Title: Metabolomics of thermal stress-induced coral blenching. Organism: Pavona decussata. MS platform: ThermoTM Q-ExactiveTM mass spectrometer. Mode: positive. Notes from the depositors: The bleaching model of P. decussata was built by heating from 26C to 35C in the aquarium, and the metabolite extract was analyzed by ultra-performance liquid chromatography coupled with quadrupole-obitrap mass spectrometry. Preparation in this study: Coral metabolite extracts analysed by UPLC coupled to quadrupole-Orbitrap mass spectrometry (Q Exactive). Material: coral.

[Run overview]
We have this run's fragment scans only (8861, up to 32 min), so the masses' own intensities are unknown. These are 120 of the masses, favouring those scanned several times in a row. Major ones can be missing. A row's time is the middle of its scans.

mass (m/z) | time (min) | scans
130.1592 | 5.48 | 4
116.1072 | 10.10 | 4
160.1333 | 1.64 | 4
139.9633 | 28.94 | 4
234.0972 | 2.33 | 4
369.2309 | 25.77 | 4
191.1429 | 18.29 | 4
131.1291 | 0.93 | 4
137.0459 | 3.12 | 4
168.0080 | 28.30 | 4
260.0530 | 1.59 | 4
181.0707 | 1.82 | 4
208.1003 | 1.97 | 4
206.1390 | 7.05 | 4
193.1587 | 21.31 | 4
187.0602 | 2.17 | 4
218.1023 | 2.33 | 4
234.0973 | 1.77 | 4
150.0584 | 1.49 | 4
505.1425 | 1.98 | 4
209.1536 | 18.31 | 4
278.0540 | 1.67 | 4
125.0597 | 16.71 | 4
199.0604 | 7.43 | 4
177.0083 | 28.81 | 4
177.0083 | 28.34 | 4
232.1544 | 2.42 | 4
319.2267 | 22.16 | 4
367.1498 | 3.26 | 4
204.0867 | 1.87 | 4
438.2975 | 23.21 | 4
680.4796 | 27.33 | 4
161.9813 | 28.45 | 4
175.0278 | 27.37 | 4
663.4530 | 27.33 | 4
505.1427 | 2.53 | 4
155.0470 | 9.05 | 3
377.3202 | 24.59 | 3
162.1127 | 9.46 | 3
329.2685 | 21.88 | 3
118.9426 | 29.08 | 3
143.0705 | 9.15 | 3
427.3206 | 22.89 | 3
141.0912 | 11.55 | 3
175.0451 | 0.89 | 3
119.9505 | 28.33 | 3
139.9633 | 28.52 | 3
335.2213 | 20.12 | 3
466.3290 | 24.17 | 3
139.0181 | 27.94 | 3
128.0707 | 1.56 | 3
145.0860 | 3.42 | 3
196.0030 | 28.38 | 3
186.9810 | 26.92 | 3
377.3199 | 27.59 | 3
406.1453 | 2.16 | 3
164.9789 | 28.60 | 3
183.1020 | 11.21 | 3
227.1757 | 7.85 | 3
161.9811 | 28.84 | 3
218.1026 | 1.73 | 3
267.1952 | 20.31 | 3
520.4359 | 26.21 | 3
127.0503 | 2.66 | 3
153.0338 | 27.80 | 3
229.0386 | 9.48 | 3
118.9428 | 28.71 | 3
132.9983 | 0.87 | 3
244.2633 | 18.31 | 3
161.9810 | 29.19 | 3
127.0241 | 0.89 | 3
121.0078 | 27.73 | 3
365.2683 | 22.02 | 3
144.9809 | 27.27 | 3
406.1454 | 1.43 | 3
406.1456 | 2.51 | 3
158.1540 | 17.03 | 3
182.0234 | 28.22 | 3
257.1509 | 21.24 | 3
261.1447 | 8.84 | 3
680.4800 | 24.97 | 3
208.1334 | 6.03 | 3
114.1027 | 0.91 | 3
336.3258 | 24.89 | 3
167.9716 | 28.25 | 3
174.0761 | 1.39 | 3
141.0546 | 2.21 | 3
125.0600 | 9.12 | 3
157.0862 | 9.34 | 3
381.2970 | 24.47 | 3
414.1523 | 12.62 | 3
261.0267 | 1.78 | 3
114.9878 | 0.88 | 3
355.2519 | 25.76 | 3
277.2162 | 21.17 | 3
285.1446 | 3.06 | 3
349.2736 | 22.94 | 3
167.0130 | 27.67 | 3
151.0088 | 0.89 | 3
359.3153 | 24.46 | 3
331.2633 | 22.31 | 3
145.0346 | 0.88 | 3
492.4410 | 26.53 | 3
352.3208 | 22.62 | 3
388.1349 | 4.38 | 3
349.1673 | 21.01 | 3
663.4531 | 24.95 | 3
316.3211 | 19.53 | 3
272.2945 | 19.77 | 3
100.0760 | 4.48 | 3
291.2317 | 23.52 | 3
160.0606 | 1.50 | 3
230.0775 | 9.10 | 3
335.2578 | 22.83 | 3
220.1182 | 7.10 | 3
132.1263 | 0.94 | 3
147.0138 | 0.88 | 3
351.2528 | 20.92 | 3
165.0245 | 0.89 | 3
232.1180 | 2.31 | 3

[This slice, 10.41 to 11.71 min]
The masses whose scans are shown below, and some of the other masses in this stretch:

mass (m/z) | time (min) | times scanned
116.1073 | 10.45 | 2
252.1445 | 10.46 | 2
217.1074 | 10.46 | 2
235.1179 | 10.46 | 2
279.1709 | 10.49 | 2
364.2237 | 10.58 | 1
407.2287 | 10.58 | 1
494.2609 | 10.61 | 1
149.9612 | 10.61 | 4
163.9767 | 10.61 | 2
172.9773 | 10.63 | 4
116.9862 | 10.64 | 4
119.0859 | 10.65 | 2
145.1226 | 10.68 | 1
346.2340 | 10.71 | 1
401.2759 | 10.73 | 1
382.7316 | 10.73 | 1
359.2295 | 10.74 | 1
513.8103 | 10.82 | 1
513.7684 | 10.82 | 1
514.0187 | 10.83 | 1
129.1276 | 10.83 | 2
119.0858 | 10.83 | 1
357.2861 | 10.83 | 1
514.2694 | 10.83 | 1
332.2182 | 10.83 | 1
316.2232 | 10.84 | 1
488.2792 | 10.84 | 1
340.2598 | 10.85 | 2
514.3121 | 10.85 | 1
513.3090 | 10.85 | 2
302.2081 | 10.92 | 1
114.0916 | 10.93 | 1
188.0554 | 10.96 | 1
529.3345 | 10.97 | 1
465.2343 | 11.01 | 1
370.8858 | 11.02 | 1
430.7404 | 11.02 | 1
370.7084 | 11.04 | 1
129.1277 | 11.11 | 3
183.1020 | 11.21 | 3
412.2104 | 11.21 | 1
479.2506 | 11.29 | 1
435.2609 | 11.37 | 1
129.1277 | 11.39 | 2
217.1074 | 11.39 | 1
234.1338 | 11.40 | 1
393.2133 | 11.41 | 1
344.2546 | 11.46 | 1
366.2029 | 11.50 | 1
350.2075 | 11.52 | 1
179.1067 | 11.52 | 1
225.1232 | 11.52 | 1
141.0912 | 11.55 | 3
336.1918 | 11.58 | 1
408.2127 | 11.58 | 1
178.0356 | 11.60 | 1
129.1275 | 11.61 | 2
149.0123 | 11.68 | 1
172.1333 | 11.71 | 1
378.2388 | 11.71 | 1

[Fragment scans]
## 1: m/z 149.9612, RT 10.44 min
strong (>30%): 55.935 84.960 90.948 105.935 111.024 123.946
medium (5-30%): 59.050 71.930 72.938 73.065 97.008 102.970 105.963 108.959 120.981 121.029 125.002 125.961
Likely inorganic or metal-containing ion. Confidence 0.80.

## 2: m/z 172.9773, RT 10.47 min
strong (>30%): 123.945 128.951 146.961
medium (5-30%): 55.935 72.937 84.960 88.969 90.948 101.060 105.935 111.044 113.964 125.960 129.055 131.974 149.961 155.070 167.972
Likely inorganic or metal-containing ion. Confidence 0.80.

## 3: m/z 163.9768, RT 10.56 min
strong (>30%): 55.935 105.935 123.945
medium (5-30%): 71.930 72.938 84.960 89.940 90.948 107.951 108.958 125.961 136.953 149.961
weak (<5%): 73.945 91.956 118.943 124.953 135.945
Likely inorganic or metal-containing ion. Confidence 0.80.

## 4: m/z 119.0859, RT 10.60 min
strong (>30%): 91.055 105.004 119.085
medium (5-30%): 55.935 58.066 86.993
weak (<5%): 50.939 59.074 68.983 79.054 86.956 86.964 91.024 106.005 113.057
Losses from the precursor: C2H4 to 91.055. Small ions: 91.055 C7H7+. Often a marker: 91.055 (benzyl or tropylium); isomers are possible. Formula: undetermined. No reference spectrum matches.

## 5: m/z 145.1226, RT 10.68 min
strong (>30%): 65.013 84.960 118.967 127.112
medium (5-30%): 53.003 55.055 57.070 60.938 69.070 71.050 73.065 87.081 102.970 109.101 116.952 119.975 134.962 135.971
Ion C8H17O2+, likely [M+H]+ of C8H16O2; structure open. Much of the strong signal is not assigned to this ion.

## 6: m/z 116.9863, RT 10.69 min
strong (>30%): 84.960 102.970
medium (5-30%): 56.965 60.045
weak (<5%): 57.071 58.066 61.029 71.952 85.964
Likely inorganic or metal-containing ion. Confidence 0.80.

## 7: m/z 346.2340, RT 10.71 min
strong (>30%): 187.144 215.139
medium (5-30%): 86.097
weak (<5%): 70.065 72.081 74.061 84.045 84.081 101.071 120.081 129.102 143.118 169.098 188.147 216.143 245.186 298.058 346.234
Ion C16H32N3O5+, likely [M+H]+ of C16H31N3O5; structure open. Confidence 0.95. Likely class: Polypeptides.
Fragment ions:
  346.234 C16H32N3O5+ (precursor)
  215.139 C10H19N2O3+
  187.144 C9H19N2O2+
  101.071 C4H9N2O+
  86.097 C5H12N+
  74.061 C3H8NO+
Chance of each structure for C16H31N3O5 [M+H]+:
  13% Thr-Ile-Ile, CCC(C)C(NC(=O)C(NC(=O)C(N)C(C)O)C(C)CC)C(=O)O
  7% Thr-Ile-Leu, CCC(C)C(NC(=O)C(N)C(C)O)C(=O)NC(CC(C)C)C(=O)O
  5% Thr-Leu-Ile, CCC(C)C(NC(=O)C(CC(C)C)NC(=O)C(N)C(C)O)C(=O)O
  75% something else

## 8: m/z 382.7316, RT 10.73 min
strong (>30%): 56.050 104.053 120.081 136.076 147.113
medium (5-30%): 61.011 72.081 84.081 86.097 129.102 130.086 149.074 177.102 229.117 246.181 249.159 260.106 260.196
Small ions: 147.113 C6H15N2O2+, 129.102 C6H13N2O+, 120.081 C8H10N+, 86.097 C5H12N+, 84.081 C5H10N+, 72.081 C4H10N+, 56.050 C3H6N+. Often a marker: 120.081 (phenylalanine immonium), 86.097 (leucine or isoleucine immonium), 84.081 (lysine or pipecolate immonium); isomers are possible. Formula: undetermined. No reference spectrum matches.

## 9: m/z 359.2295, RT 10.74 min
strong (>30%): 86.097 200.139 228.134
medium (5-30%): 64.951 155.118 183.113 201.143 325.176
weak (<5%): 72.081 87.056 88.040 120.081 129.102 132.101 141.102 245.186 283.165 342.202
[M+H]+ of C16H30N4O5; a weak lead is Asn-Leu-Ile, CCC(C)C(NC(=O)C(CC(C)C)NC(=O)C(N)CC(N)=O)C(=O)O or something close to it. Confidence 0.52. Likely class: Polypeptides.
Fragment ions:
  245.186 C12H25N2O3+
  228.134 C10H18N3O3+
  200.139 C9H18N3O2+
  183.113 C9H15N2O2+
  155.118 C8H15N2O+
  132.101 C6H14NO2+
  86.097 C5H12N+

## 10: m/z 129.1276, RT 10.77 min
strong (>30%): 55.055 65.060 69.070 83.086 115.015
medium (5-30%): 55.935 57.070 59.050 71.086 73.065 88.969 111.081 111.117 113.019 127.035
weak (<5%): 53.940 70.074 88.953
Ion C8H17O+, likely [M+H]+ of C8H16O; structure open. Confidence 0.92.
Fragment ions:
  111.117 C8H15+ (H2O lost)
  83.086 C6H11+ (C2H6O lost)
  73.065 C4H9O+ (C4H8 lost)
  71.086 C5H11+ (C3H6O lost)
  69.070 C5H9+ (C3H8O lost)
  59.050 C3H7O+ (C5H10 lost)
  57.070 C4H9+ (C4H8O lost)
  55.055 C4H7+ (C4H10O lost)
Chance of each structure for C8H16O [M+H]+:
  44% 1-Octen-3-ol, C=CC(O)CCCCC
  56% something else

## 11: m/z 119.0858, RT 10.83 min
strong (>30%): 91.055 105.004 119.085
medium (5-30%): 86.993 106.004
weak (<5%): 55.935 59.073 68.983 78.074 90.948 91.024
Composition C9H11+; not identified further. Possibly formed in the source. Confidence 0.96.
Fragment ions:
  119.085 C9H11+ (precursor)
  91.055 C7H7+ (C2H4 lost)

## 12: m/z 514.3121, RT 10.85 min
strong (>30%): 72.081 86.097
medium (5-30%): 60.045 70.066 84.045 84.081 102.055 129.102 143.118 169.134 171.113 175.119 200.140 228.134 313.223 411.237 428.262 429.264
Small ions: 143.118 C7H15N2O+, 129.102 C6H13N2O+, 102.055 C4H8NO2+, 86.097 C5H12N+, 84.081 C5H10N+, 84.045 C4H6NO+, 72.081 C4H10N+, 70.066 C4H8N+, 60.045 C2H6NO+. Often a marker: 86.097 (leucine or isoleucine immonium), 84.081 (lysine or pipecolate immonium); isomers are possible. Formula: undetermined. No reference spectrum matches.

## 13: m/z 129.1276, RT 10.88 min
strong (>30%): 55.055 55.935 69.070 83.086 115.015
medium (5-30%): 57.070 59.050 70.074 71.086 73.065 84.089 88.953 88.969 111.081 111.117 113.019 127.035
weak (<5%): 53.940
Ion C8H17O+, likely [M+H]+ of C8H16O; structure open. Confidence 0.93.
Fragment ions:
  111.117 C8H15+ (H2O lost)
  83.086 C6H11+ (C2H6O lost)
  73.065 C4H9O+ (C4H8 lost)
  71.086 C5H11+ (C3H6O lost)
  69.070 C5H9+ (C3H8O lost)
  59.050 C3H7O+ (C5H10 lost)
  57.070 C4H9+ (C4H8O lost)
  55.055 C4H7+ (C4H10O lost)
Chance of each structure for C8H16O [M+H]+:
  44% 1-Octen-3-ol, C=CC(O)CCCCC
  56% something else

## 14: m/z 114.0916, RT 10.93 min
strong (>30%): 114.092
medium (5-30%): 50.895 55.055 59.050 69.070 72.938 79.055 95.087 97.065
Composition C6H12NO+; not identified further. Confidence 1.00.
Fragment ions:
  114.092 C6H12NO+ (precursor)
  97.065 C6H9O+ (NH3 lost)
  79.055 C6H7+ (H2O + NH3 lost)
  69.070 C5H9+ (CH3NO lost)
  59.050 C3H7O+ (C3H5N lost)
  55.055 C4H7+ (C2H5NO lost)

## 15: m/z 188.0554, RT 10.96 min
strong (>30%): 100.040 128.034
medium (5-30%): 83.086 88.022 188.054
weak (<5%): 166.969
Ion C7H10NO5+, likely [M+H]+ of C7H9NO5; structure open. Confidence 0.82.
Fragment ions:
  188.054 C7H10NO5+ (precursor)
  128.034 C5H6NO3+ (C2H4O2 lost)
  100.040 C4H6NO2+ (C3H4O3 lost)

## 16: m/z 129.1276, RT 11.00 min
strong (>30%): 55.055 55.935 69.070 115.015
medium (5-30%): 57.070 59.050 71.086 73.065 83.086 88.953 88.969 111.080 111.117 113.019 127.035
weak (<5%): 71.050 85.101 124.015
Ion C8H17O+, likely [M+H]+ of C8H16O; structure open. Confidence 0.93.
Fragment ions:
  111.117 C8H15+ (H2O lost)
  85.101 C6H13+ (C2H4O lost)
  83.086 C6H11+ (C2H6O lost)
  73.065 C4H9O+ (C4H8 lost)
  71.086 C5H11+ (C3H6O lost)
  71.050 C4H7O+ (C4H10 lost)
  69.070 C5H9+ (C3H8O lost)
  59.050 C3H7O+ (C5H10 lost)
  57.070 C4H9+ (C4H8O lost)
  55.055 C4H7+ (C4H10O lost)
Chance of each structure for C8H16O [M+H]+:
  44% 1-Octen-3-ol, C=CC(O)CCCCC
  56% something else

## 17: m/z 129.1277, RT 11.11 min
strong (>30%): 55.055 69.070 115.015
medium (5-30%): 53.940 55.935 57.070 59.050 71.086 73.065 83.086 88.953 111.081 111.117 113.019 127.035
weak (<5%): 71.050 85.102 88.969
Ion C8H17O+, likely [M+H]+ of C8H16O; structure open. Confidence 0.93.
Fragment ions:
  111.117 C8H15+ (H2O lost)
  85.102 C6H13+ (C2H4O lost)
  83.086 C6H11+ (C2H6O lost)
  73.065 C4H9O+ (C4H8 lost)
  71.086 C5H11+ (C3H6O lost)
  69.070 C5H9+ (C3H8O lost)
  59.050 C3H7O+ (C5H10 lost)
  57.070 C4H9+ (C4H8O lost)
  55.055 C4H7+ (C4H10O lost)
Chance of each structure for C8H16O [M+H]+:
  44% 1-Octen-3-ol, C=CC(O)CCCCC
  56% something else

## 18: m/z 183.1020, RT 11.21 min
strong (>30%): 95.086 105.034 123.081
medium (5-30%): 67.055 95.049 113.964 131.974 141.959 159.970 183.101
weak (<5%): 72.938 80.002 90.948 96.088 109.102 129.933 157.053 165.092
Composition C10H15O3+; not identified further. Confidence 0.99.
Fragment ions:
  183.101 C10H15O3+ (precursor)
  165.092 C10H13O2+ (H2O lost)
  123.081 C8H11O+ (C2H4O2 lost)
  105.034 C7H5O+
  95.086 C7H11+ (C3H4O3 lost)
  95.049 C6H7O+ (C4H8O2 lost)
  67.055 C5H7+
Chance of each structure for C10H14O3 [M+H]+:
  24% 3-oxaspiro[5.5]undecane-2,4-dione, O=C1CC2(CCCCC2)CC(=O)O1
  76% something else

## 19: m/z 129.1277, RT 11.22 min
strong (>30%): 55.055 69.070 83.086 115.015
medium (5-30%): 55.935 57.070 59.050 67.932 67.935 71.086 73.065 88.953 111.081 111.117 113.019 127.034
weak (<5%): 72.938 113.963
Ion C8H17O+, likely [M+H]+ of C8H16O; structure open. Confidence 0.94.
Fragment ions:
  111.117 C8H15+ (H2O lost)
  83.086 C6H11+ (C2H6O lost)
  73.065 C4H9O+ (C4H8 lost)
  71.086 C5H11+ (C3H6O lost)
  69.070 C5H9+ (C3H8O lost)
  59.050 C3H7O+ (C5H10 lost)
  57.070 C4H9+ (C4H8O lost)
  55.055 C4H7+ (C4H10O lost)
Chance of each structure for C8H16O [M+H]+:
  44% 1-Octen-3-ol, C=CC(O)CCCCC
  56% something else

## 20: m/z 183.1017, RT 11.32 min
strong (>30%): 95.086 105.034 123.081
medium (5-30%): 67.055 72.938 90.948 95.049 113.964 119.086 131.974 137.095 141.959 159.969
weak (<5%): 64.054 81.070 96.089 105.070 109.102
Composition C10H15O3+; not identified further. Confidence 0.99.
Fragment ions:
  137.095 C9H13O+ (CH2O2 lost)
  123.081 C8H11O+ (C2H4O2 lost)
  119.086 C9H11+ (CH2O2 + H2O lost)
  109.102 C8H13+ (C2H2O3 lost)
  105.070 C8H9+ (C2H6O3 lost)
  105.034 C7H5O+
  95.086 C7H11+ (C3H4O3 lost)
  95.049 C6H7O+ (C4H8O2 lost)
  67.055 C5H7+
Chance of each structure for C10H14O3 [M+H]+:
  24% 3-oxaspiro[5.5]undecane-2,4-dione, O=C1CC2(CCCCC2)CC(=O)O1
  76% something else

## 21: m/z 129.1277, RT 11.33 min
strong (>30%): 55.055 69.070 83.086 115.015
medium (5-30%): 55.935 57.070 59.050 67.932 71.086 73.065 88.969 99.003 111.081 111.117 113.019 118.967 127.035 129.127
Ion C8H17O+, likely [M+H]+ of C8H16O; structure open. Confidence 0.94.
Fragment ions:
  129.127 C8H17O+ (precursor)
  111.117 C8H15+ (H2O lost)
  83.086 C6H11+ (C2H6O lost)
  73.065 C4H9O+ (C4H8 lost)
  71.086 C5H11+ (C3H6O lost)
  69.070 C5H9+ (C3H8O lost)
  59.050 C3H7O+ (C5H10 lost)
  57.070 C4H9+ (C4H8O lost)
  55.055 C4H7+ (C4H10O lost)
Chance of each structure for C8H16O [M+H]+:
  44% 1-Octen-3-ol, C=CC(O)CCCCC
  56% something else

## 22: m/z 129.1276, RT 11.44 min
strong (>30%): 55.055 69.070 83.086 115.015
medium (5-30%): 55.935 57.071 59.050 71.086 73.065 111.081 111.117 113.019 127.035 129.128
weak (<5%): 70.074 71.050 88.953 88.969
Ion C8H17O+, likely [M+H]+ of C8H16O; structure open. Confidence 0.93.
Fragment ions:
  129.128 C8H17O+ (precursor)
  111.117 C8H15+ (H2O lost)
  83.086 C6H11+ (C2H6O lost)
  73.065 C4H9O+ (C4H8 lost)
  71.086 C5H11+ (C3H6O lost)
  71.050 C4H7O+ (C4H10 lost)
  69.070 C5H9+ (C3H8O lost)
  59.050 C3H7O+ (C5H10 lost)
  57.071 C4H9+ (C4H8O lost)
  55.055 C4H7+ (C4H10O lost)
Chance of each structure for C8H16O [M+H]+:
  44% 1-Octen-3-ol, C=CC(O)CCCCC
  56% something else

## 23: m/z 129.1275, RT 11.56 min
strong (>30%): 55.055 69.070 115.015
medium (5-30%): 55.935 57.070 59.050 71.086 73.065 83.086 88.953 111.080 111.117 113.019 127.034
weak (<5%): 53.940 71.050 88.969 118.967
Ion C8H17O+, likely [M+H]+ of C8H16O; structure open. Confidence 0.93.
Fragment ions:
  111.117 C8H15+ (H2O lost)
  83.086 C6H11+ (C2H6O lost)
  73.065 C4H9O+ (C4H8 lost)
  71.086 C5H11+ (C3H6O lost)
  69.070 C5H9+ (C3H8O lost)
  59.050 C3H7O+ (C5H10 lost)
  57.070 C4H9+ (C4H8O lost)
  55.055 C4H7+ (C4H10O lost)
Chance of each structure for C8H16O [M+H]+:
  44% 1-Octen-3-ol, C=CC(O)CCCCC
  56% something else

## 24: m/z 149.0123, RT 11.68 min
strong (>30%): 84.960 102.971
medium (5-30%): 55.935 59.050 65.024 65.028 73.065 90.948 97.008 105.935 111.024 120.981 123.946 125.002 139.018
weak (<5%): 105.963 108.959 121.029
Likely calcium adduct ion: CaC3H9O4+. Confidence 0.72.

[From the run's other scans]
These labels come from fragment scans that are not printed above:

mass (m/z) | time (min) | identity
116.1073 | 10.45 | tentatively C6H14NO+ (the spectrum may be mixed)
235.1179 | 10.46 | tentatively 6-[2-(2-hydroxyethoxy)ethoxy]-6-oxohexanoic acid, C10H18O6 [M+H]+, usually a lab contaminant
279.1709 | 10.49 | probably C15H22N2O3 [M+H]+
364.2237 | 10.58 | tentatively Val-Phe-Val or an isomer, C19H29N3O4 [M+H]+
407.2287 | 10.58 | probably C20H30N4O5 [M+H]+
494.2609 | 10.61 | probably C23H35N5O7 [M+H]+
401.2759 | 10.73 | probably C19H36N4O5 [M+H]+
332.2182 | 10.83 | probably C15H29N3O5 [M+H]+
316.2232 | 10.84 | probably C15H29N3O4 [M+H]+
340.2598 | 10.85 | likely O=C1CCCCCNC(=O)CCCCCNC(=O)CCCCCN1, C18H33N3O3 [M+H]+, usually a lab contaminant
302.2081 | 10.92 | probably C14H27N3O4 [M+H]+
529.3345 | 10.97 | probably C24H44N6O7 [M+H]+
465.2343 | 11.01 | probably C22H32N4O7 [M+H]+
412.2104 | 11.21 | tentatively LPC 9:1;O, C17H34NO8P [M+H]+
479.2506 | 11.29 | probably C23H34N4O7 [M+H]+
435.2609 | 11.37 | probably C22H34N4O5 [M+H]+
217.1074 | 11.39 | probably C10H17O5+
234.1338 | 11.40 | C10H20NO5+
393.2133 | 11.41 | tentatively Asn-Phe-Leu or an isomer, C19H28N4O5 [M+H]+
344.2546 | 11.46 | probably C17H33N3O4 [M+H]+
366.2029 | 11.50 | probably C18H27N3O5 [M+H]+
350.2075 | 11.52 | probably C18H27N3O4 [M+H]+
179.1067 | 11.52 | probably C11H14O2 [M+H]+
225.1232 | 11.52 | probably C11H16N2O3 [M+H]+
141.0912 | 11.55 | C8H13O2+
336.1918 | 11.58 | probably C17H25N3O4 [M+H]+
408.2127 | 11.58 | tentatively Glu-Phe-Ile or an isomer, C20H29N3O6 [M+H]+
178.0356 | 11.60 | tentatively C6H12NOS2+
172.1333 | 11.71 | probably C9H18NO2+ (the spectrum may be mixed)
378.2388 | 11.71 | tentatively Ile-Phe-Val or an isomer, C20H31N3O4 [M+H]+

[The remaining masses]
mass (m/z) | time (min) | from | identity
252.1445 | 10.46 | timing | probably [M+NH4]+ of the molecule that gives 235.1179 (C10H18O6), usually a lab contaminant
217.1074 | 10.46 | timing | probably [M+H-H2O]+ of the molecule that gives 235.1179 (C10H18O6), usually a lab contaminant
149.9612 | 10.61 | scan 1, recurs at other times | probably an inorganic or metal-containing ion (perhaps background, or a peak's tail)
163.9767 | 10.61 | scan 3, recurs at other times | probably an inorganic or metal-containing ion (perhaps background, or a peak's tail)
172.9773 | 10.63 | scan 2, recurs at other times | probably an inorganic or metal-containing ion (perhaps background, or a peak's tail)
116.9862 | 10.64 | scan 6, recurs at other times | probably an inorganic or metal-containing ion (perhaps background, or a peak's tail)
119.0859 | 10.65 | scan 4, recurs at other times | unassigned (perhaps background, or a peak's tail)
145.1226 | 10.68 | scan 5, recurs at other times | probably C8H16O2 [M+H]+ (the spectrum may be mixed) (perhaps background, or a peak's tail)
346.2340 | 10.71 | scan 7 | probably C16H31N3O5 [M+H]+
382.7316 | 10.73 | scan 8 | unassigned
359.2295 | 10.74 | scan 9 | tentatively Asn-Leu-Ile or an isomer, C16H30N4O5 [M+H]+
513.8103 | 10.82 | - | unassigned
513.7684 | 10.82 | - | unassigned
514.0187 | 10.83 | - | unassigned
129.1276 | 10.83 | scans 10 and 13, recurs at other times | probably C8H16O [M+H]+ (perhaps background, or a peak's tail)
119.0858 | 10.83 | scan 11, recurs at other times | probably C9H11+ (perhaps background, or a peak's tail)
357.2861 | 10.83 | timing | probably [M+NH4]+ of the molecule that gives 340.2598 (likely O=C1CCCCCNC(=O)CCCCCNC(=O)CCCCCN1), usually a lab contaminant
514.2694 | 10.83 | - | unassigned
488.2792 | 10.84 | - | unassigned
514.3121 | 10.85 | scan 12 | unassigned
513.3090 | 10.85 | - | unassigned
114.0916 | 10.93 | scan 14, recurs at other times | C6H12NO+ (perhaps background, or a peak's tail)
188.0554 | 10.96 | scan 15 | probably C7H9NO5 [M+H]+
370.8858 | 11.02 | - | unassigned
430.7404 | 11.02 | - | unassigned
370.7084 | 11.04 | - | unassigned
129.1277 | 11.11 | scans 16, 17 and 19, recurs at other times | probably C8H16O [M+H]+ (perhaps background, or a peak's tail)
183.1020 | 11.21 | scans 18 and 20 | C10H15O3+
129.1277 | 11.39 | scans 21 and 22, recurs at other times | probably C8H16O [M+H]+ (perhaps background, or a peak's tail)
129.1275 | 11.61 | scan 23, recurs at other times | probably C8H16O [M+H]+ (perhaps background, or a peak's tail)
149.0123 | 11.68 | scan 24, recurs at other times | probably a calcium adduct ion (perhaps background, or a peak's tail)

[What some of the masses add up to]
- At 10.46 min, 3 masses probably come from one molecule, tentatively 6-[2-(2-hydroxyethoxy)ethoxy]-6-oxohexanoic acid (C10H18O6), usually a lab contaminant: 235.1179 [M+H]+, 252.1445 [M+NH4]+ and 217.1074 [M+H-H2O]+.
- At 10.85 min, 2 masses probably come from one molecule, likely O=C1CCCCCNC(=O)CCCCCNC(=O)CCCCCN1 (C18H33N3O3), usually a lab contaminant: 340.2598 [M+H]+ and 357.2861 [M+NH4]+.